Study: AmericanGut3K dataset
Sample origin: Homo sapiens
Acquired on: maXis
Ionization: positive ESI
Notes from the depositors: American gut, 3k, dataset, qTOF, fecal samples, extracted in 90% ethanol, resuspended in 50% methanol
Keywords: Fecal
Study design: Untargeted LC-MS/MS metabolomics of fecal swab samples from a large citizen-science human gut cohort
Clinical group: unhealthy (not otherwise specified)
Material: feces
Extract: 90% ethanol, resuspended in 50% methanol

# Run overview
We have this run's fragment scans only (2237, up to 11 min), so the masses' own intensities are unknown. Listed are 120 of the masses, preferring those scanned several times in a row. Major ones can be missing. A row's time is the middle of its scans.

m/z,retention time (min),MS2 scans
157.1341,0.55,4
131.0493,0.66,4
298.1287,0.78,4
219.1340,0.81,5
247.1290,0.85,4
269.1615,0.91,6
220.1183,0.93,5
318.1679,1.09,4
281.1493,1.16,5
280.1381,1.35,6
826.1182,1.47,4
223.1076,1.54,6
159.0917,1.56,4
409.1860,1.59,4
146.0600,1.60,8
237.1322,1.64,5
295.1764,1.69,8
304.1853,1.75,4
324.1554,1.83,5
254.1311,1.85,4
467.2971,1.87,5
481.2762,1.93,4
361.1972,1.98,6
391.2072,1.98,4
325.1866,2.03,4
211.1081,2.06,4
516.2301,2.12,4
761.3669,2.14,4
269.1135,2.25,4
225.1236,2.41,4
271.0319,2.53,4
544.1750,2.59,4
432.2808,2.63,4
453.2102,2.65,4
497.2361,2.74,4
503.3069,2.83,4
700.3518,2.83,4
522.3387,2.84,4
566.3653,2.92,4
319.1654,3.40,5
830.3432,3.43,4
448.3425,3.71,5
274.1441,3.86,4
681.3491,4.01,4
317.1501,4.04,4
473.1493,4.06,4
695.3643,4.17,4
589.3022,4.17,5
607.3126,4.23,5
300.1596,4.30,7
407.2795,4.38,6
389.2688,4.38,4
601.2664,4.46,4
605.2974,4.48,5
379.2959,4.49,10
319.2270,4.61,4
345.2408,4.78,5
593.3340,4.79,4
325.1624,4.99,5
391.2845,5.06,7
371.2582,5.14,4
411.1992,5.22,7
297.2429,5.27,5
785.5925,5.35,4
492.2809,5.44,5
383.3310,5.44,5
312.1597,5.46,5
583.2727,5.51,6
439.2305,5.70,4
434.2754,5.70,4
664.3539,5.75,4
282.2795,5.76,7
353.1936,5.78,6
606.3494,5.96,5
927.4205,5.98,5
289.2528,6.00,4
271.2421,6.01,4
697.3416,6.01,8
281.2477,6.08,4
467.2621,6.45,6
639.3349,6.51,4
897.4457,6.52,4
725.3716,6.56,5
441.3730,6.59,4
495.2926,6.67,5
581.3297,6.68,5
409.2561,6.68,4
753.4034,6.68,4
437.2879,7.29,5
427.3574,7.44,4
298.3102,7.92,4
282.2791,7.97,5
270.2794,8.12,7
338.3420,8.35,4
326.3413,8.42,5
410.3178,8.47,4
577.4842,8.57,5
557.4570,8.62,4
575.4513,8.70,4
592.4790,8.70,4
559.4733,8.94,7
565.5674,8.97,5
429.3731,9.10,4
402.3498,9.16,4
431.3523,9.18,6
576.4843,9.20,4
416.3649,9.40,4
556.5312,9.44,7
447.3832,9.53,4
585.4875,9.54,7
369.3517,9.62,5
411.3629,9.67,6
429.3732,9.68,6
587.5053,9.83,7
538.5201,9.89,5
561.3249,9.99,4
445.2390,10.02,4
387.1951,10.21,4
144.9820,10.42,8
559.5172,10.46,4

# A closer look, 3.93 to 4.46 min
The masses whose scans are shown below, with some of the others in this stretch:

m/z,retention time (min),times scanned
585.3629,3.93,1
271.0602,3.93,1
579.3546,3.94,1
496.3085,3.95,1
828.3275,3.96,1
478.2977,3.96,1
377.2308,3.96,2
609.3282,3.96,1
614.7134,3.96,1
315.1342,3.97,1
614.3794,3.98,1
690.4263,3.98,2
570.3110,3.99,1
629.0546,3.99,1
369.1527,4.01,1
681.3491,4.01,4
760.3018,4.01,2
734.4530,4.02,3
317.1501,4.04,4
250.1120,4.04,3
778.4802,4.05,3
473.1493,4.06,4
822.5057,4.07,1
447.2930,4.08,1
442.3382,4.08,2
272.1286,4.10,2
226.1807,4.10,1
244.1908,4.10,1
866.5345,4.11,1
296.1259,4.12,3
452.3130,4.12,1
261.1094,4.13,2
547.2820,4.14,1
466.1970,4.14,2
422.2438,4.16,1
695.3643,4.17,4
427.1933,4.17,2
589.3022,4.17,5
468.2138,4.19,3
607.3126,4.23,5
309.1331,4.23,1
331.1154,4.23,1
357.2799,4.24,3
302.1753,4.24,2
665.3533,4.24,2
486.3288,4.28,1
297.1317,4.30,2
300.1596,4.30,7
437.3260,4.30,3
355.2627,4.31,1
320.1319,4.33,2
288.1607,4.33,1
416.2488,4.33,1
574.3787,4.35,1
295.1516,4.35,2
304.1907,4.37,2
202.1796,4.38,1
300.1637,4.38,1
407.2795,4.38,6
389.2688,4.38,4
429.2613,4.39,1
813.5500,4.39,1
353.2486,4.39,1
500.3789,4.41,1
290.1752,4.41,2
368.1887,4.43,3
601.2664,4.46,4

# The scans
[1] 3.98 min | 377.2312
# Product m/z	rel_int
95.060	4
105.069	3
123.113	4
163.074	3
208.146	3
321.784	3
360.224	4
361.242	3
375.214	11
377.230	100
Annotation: Formula: undetermined. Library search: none.

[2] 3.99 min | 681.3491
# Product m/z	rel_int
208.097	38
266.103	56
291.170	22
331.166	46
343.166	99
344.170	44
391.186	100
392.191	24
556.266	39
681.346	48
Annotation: Candidate ion formulas, none certain: C36H49N4O9+, score 0.13. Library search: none.

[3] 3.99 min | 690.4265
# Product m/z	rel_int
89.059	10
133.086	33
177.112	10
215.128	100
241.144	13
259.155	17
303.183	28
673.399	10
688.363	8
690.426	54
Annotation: The ion is C31H64NO15+. Confidence 0.99.
Peak formulas, by exact mass:
690.426 precursor
673.399 C31H61O15+ (loss of NH3)
303.183 C18H25NO3+•
259.155 C13H23O5+
241.144 C13H21O4+
215.128 C11H19O4+
177.112 C8H17O4+
133.086 C6H13O3+
89.059 C4H9O2+

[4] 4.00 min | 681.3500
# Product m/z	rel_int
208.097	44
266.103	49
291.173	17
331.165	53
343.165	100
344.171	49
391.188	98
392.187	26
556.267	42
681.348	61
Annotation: Candidate ion formulas, none certain: C36H49N4O9+, score 0.17. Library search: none.

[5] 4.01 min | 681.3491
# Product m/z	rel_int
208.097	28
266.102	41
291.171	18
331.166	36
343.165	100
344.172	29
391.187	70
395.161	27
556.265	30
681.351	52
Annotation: Candidate ion formulas, none certain: C36H49N4O9+, score 0.19. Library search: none.

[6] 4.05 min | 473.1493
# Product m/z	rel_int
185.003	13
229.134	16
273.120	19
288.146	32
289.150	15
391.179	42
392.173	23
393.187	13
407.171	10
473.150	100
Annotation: Formula: undetermined. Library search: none.

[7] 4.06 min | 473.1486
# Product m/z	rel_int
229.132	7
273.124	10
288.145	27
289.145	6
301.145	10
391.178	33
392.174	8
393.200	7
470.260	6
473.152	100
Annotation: Formula: undetermined. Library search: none.

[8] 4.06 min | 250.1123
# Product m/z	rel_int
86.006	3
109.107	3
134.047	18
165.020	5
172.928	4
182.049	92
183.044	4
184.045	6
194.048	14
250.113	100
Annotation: Ion C11H16N5S+, likely [M+H]+ of C11H15N5S; structure open. This scan alone may not settle the call. Confidence 0.71.
Structure candidates for C11H15N5S [M+H]+, most likely first:
N-(3-methylbut-2-enyl)-2-methylsulfanyl-7H-purin-6-amine, CSc1nc(NCC=C(C)C)c2[nH]cnc2n1 (17%)
other (83%)
Peak formulas, by exact mass:
250.113 precursor
182.049 C6H8N5S+ (loss of C5H8)
134.047 C5H4N5+ (loss of C6H12S)

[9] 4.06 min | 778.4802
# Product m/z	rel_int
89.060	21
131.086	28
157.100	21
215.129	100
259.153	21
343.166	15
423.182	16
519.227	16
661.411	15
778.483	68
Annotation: The ion is C35H72NO17+. This scan alone may not settle the call.

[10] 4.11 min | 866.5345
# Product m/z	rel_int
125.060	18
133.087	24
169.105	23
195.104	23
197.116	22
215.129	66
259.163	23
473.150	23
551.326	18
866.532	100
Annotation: Tentative composition C39H80NO19+. This scan alone may not settle the call.

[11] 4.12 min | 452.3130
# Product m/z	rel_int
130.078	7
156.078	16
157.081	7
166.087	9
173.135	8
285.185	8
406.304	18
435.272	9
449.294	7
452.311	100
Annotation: Tentative composition C27H43NNaO3+. This ion alone may not settle the call.

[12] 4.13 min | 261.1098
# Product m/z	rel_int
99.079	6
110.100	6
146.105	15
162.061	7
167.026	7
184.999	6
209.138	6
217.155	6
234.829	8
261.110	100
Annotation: The ion is C13H18NaO4+. This ion alone may not settle the call.

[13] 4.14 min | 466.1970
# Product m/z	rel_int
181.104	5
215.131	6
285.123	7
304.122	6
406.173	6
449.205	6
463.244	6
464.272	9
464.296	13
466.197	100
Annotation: Formula: undetermined. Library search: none.

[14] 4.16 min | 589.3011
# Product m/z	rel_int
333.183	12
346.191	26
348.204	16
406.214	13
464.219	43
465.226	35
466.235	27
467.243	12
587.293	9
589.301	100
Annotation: Ion C33H41N4O6+, likely [M+H]+ of C33H40N4O6; structure open. Confidence 0.83.
Structure candidates for C33H40N4O6 [M+H]+, most likely first:
CC=C1C(=CC2=NC(=Cc3[nH]c(CC4NC(=O)C(CC)=C4C)c(C)c3CCC(=O)O)C(CCC(=O)O)=C2C)NC(=O)C1C (in silico) (13%)
other (87%)
Peak formulas, by exact mass:
589.301 precursor
466.235 C26H32N3O5+ (loss of C7H9NO)
348.204 C19H28N2O4+•
346.191 C22H24N3O+
333.183 C21H23N3O+•

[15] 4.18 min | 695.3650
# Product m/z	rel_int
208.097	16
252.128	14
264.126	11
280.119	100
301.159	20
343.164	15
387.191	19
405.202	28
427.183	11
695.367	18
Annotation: Formula C36H45F3N8O3 ([M+H]+), rings plus double bonds: 17. No structure assigned.
Peak formulas, by exact mass:
695.367 precursor
280.119 C15H14N5O+
208.097 C11H14NO3+

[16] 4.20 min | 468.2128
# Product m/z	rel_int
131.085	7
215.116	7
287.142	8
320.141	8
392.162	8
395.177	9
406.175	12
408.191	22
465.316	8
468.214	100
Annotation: Tentative composition C25H30N3O6+. Confidence 0.59.
Peak formulas, by exact mass:
468.214 precursor
408.191 C23H26N3O4+ (loss of C2H4O2)
406.175 C23H24N3O4+ (loss of C2H6O2)
392.162 C22H22N3O4+ (loss of C3H8O2)
320.141 C21H20O3+•
131.085 C10H11+

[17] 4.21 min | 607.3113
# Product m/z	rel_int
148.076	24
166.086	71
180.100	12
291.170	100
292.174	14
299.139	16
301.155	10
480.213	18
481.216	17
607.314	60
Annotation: Ion C33H43N4O7+, likely [M+H]+ of C33H42N4O7; structure open. Confidence 0.74.
Peak formulas, by exact mass:
607.314 precursor
480.213 C26H30N3O6+ (loss of C7H13NO)
301.155 C17H21N2O3+
299.139 C17H19N2O3+
291.170 C16H23N2O3+
166.086 C9H12NO2+
148.076 C9H10NO+

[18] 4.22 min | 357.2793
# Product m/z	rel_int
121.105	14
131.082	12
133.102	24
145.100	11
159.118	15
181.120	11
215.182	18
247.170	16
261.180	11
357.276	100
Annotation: By mass alone: 159.118 C12H15+, 133.102 C10H13+, 131.082 C5H11N2O2+. Formula: undetermined. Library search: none.

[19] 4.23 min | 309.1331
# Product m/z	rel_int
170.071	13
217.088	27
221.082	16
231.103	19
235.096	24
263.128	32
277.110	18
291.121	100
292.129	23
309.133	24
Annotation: Tentative composition C16H21O6+.

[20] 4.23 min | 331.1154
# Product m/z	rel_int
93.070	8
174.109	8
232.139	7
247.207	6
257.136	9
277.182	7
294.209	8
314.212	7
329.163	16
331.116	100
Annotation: Tentative composition C16H20NaO6+.

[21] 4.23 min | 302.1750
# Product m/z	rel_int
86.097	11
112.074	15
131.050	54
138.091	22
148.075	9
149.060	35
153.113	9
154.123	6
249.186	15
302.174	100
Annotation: The ion is C18H24NO3+. Confidence 0.97.
Structure candidates for C18H23NO3 [M+H]+, most likely first:
O=C(C=CCCCc1ccc2c(c1)OCO2)N1CCCCC1 (in silico) (11%)
other (89%)
Peak formulas, by exact mass:
302.174 precursor
154.123 C9H16NO+ (loss of C9H8O2)
149.060 C9H9O2+ (loss of C9H15NO)
148.075 C9H10NO+ (loss of C9H14O2)
138.091 C8H12NO+ (loss of C10H12O2)
131.050 C9H7O+ (loss of C9H17NO2)

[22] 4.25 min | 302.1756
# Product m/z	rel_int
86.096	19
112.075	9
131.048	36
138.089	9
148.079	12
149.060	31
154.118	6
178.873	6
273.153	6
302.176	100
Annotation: The ion is C18H24NO3+. Confidence 0.96.
Peak formulas, by exact mass:
302.176 precursor
149.060 C9H9O2+ (loss of C9H15NO)
131.048 C9H7O+ (loss of C9H17NO2)
112.075 C6H10NO+ (loss of C12H14O2)
86.096 C5H12N+

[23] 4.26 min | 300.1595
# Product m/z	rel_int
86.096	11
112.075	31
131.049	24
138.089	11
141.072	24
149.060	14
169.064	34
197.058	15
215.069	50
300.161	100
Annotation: The ion is C18H22NO3+. This scan alone may not settle the call.

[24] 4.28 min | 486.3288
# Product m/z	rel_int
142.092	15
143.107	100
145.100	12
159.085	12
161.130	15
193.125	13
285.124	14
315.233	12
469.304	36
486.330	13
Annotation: Tentative composition C22H48NO10+. This scan alone may not settle the call.

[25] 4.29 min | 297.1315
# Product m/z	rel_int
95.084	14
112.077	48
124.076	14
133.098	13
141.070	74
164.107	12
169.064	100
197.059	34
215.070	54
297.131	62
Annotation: Tentative composition C13H22NaO6+. This scan alone may not settle the call. Confidence 0.79.
Structure candidates for C13H22O6 [M+Na]+, most likely first:
4,7-diacetyloxyheptyl acetate, CC(=O)OCCCC(CCCOC(C)=O)OC(C)=O (25%)
(4-acetyloxy-3-hydroxy-6-propyloxan-2-yl)methyl acetate, CCCC1CC(OC(C)=O)C(O)C(COC(C)=O)O1 (3%)
other (72%)
Peak formulas, by exact mass:
297.131 precursor
169.064 C12H9O+
141.070 C11H9+

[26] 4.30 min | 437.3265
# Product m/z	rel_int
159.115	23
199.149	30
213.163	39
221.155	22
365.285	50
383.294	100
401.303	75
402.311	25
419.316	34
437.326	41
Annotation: The ion is C26H45O5+. Confidence 0.92.
Structure candidates for C26H44O5 [M+H]+, most likely first:
CC(CCCCC(=O)O)C1CCC2C3C(O)C(O)C4CC(O)CCC4(C)C3CCC12C (15%)
CCC1C(O)C2C3CCC(C(C)CCC(=O)O)C3(C)CC(O)C2C2(C)CCC(O)CC12 (13%)
CCC1C(O)C2C(CC(O)C3(C)C(C(C)CCC(=O)O)CCC23)C2(C)CCC(O)CC12 (9%)
other (63%)
Peak formulas, by exact mass:
437.326 precursor
419.316 C26H43O4+ (loss of H2O)
401.303 C26H41O3+ (loss of 2 H2O)
383.294 C26H39O2+ (loss of 3 H2O)
365.285 C26H37O+
213.163 C16H21+
199.149 C15H19+

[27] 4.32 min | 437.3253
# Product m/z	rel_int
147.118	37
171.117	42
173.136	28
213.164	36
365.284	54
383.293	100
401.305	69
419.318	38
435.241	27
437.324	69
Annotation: The ion is C26H45O5+.

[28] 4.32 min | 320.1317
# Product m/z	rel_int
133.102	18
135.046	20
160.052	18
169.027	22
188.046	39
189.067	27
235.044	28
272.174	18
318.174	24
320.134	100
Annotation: By mass alone: 133.102 C10H13+. Formula: undetermined. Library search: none.

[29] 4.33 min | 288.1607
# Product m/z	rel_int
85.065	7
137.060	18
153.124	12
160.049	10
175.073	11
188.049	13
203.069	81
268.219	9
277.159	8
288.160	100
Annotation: The ion is C17H22NO3+. This scan alone may not settle the call.

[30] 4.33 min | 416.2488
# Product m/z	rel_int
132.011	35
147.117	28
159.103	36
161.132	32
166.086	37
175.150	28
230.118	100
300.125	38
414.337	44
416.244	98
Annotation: By mass alone: 161.132 C12H17+, 147.117 C11H15+. Formula: undetermined. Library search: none.

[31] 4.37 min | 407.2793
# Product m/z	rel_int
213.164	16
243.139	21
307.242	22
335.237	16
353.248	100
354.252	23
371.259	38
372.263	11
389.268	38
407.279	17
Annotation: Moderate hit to 3-alpha-7-beta-12-keto, CC(CCC(=O)O)C1CCC2C3C(O)CC4CC(O)CCC4(C)C3CC(=O)C12C; C24H38O5 as [M+H]+. The formula is firmer than the structure.
Peak formulas, by exact mass:
407.279 precursor
389.268 C24H37O4+ (loss of H2O)
371.259 C24H35O3+ (loss of 2 H2O)
353.248 C24H33O2+ (loss of 3 H2O)
335.237 C24H31O+
307.242 C23H31+
213.164 C16H21+ (loss of C8H18O5)

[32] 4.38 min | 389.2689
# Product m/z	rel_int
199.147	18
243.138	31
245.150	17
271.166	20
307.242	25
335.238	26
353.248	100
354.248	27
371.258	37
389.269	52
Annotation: Elutes with scan 31, and the two masses fit one molecule, C24H38O5, as [M+H]+ there and [M+H-H2O]+ here. So this ion is probably C24H37O4+.
Structure candidates, most likely first:
3,12-Diketocholanic acid, CC(CCC(=O)O)C1CCC2C3CCC4CC(=O)CCC4(C)C3CC(=O)C12C as [M+H]+ (10%)
1beta-Hydroxycholic acid, CC(CCC(=O)O)C1CCC2C3C(O)CC4CC(O)CC(O)C4(C)C3CC(O)C12C as [M+H-2H2O]+ (6%)
7-Ketodeoxycholic acid, CC(CCC(=O)O)C1CCC2C3C(=O)CC4CC(O)CCC4(C)C3CC(O)C12C as [M+H-H2O]+ (6%)
other (78%)
Peak formulas, by exact mass:
389.269 precursor
371.258 C24H35O3+ (loss of H2O)
353.248 C24H33O2+ (loss of 2 H2O)
335.238 C24H31O+ (loss of 3 H2O)
307.242 C23H31+
243.138 C16H19O2+ (loss of C8H18O2)

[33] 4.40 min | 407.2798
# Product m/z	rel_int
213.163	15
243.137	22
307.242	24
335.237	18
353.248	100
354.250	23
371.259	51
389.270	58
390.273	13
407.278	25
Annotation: [M+H]+ of C24H38O5. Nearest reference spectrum 3-alpha-7-beta-12-keto, CC(CCC(=O)O)C1CCC2C3C(O)CC4CC(O)CCC4(C)C3CC(=O)C12C; the fit is partial, so an isomer is as likely. The spectrum does not separate it from 7-Ketodeoxycholic acid (CC(CCC(=O)O)C1CCC2C3C(=O)CC4CC(O)CCC4(C)C3CC(O)C12C).
Peak formulas, by exact mass:
407.278 precursor
389.270 C24H37O4+ (loss of H2O)
371.259 C24H35O3+ (loss of 2 H2O)
353.248 C24H33O2+ (loss of 3 H2O)
335.237 C24H31O+
307.242 C23H31+
213.163 C16H21+ (loss of C8H18O5)

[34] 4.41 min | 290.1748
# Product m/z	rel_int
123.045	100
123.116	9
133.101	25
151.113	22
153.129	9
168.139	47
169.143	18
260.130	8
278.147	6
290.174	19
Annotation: The ion is C17H24NO3+. Confidence 0.97.
Peak formulas, by exact mass:
290.174 precursor
168.139 C10H18NO+ (loss of C7H6O2)
133.101 C10H13+ (loss of C7H11NO3)
123.116 C9H15+ (loss of C8H9NO3)
123.045 C7H7O2+ (loss of C10H17NO)

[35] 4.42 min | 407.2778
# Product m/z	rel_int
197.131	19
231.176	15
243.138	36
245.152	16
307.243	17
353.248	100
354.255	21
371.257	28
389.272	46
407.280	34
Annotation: [M+H]+ of C24H38O5; best candidate, uncertain: 3-alpha-7-beta-12-keto, CC(CCC(=O)O)C1CCC2C3C(O)CC4CC(O)CCC4(C)C3CC(=O)C12C. Confidence 0.54.
Structure candidates for C24H38O5 [M+H]+, most likely first:
3-alpha-7-beta-12-keto, CC(CCC(=O)O)C1CCC2C3C(O)CC4CC(O)CCC4(C)C3CC(=O)C12C (54%)
3alpha,12beta-Dihydroxy-11-oxo-5beta-cholan-24-oic Acid, CC(CCC(=O)O)C1CCC2C3CCC4CC(O)CCC4(C)C3C(=O)C(O)C12C (5%)
CC(CCC(=O)O)C1CC(=O)C2C3CCC4CC(O)CCC4(C)C3CC(O)C12C (4%)
other (37%)
Peak formulas, by exact mass:
407.280 precursor
371.257 C24H35O3+ (loss of 2 H2O)
354.255 C24H34O2+•
353.248 C24H33O2+ (loss of 3 H2O)
307.243 C23H31+

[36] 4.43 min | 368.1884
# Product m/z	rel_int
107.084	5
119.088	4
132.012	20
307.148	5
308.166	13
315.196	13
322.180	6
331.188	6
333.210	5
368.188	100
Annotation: The ion is C19H30NO4S+. This scan alone may not settle the call.

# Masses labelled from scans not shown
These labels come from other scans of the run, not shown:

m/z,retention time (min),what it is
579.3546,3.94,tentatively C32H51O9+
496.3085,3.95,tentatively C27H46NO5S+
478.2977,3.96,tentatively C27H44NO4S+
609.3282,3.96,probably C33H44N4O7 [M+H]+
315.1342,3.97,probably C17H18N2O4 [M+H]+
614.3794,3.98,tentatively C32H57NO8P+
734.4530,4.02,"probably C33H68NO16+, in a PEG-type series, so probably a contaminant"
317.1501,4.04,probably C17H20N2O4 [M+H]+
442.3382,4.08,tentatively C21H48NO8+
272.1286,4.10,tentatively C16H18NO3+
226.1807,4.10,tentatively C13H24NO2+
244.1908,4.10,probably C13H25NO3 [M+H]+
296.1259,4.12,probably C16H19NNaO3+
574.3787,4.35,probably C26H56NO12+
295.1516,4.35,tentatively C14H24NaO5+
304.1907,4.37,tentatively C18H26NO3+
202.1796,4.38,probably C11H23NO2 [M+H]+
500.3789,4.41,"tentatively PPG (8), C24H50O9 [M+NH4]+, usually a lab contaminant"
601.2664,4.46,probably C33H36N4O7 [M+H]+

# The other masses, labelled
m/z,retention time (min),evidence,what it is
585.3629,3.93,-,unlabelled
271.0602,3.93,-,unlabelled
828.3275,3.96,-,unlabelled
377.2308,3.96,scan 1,unlabelled
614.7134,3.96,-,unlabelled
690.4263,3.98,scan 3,"C31H64NO15+, in a PEG-type series, so probably a contaminant"
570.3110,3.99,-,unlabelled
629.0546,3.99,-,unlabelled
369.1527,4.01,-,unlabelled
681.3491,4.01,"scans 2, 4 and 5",unlabelled
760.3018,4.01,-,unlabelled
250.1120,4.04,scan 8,probably C11H15N5S [M+H]+
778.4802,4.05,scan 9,"probably C35H72NO17+, in a PEG-type series, so probably a contaminant"
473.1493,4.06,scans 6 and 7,unlabelled
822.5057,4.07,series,"likely an ethoxylated polymer, one of a series 44.026 Da apart in neutral mass"
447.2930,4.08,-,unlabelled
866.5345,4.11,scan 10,"tentatively C39H80NO19+, in a PEG-type series, so probably a contaminant"
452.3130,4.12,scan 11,tentatively C27H43NNaO3+
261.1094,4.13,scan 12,probably C13H18NaO4+
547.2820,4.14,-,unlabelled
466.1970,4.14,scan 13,unlabelled
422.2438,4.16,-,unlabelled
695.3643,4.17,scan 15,probably C36H45F3N8O3 [M+H]+
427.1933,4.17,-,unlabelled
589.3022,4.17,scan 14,probably C33H40N4O6 [M+H]+
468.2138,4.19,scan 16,tentatively C25H30N3O6+
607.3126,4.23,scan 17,probably C33H42N4O7 [M+H]+
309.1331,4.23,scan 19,tentatively C16H21O6+
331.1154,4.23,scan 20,tentatively C16H20NaO6+
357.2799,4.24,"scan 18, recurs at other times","unlabelled (perhaps background, or a peak's tail)"
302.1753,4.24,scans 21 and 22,C18H24NO3+
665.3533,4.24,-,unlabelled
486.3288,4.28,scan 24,tentatively C22H48NO10+
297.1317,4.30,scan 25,tentatively C13H22NaO6+
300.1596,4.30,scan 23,probably C18H22NO3+
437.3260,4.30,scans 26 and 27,C26H45O5+
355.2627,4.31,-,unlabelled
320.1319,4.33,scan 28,unlabelled
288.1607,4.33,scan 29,probably C17H22NO3+
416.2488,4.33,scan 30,unlabelled
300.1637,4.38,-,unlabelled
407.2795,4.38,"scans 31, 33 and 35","tentatively 3-alpha-7-beta-12-keto or an isomer, C24H38O5 [M+H]+"
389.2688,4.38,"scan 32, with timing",probably [M+H-H2O]+ of the molecule that gives 407.2795 (tentatively 3-alpha-7-beta-12-keto or an isomer)
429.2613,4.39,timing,probably [M+Na]+ of the molecule that gives 407.2795 (tentatively 3-alpha-7-beta-12-keto or an isomer)
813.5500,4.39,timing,probably [2M+H]+ of the molecule that gives 407.2795 (tentatively 3-alpha-7-beta-12-keto or an isomer)
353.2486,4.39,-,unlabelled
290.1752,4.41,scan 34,C17H24NO3+
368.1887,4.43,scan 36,probably C19H30NO4S+

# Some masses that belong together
- At 4.38 min, 4 masses probably come from one molecule, tentatively 3-alpha-7-beta-12-keto or an isomer (C24H38O5): 407.2795 [M+H]+, 429.2613 [M+Na]+, 389.2688 [M+H-H2O]+ and 813.5500 [2M+H]+.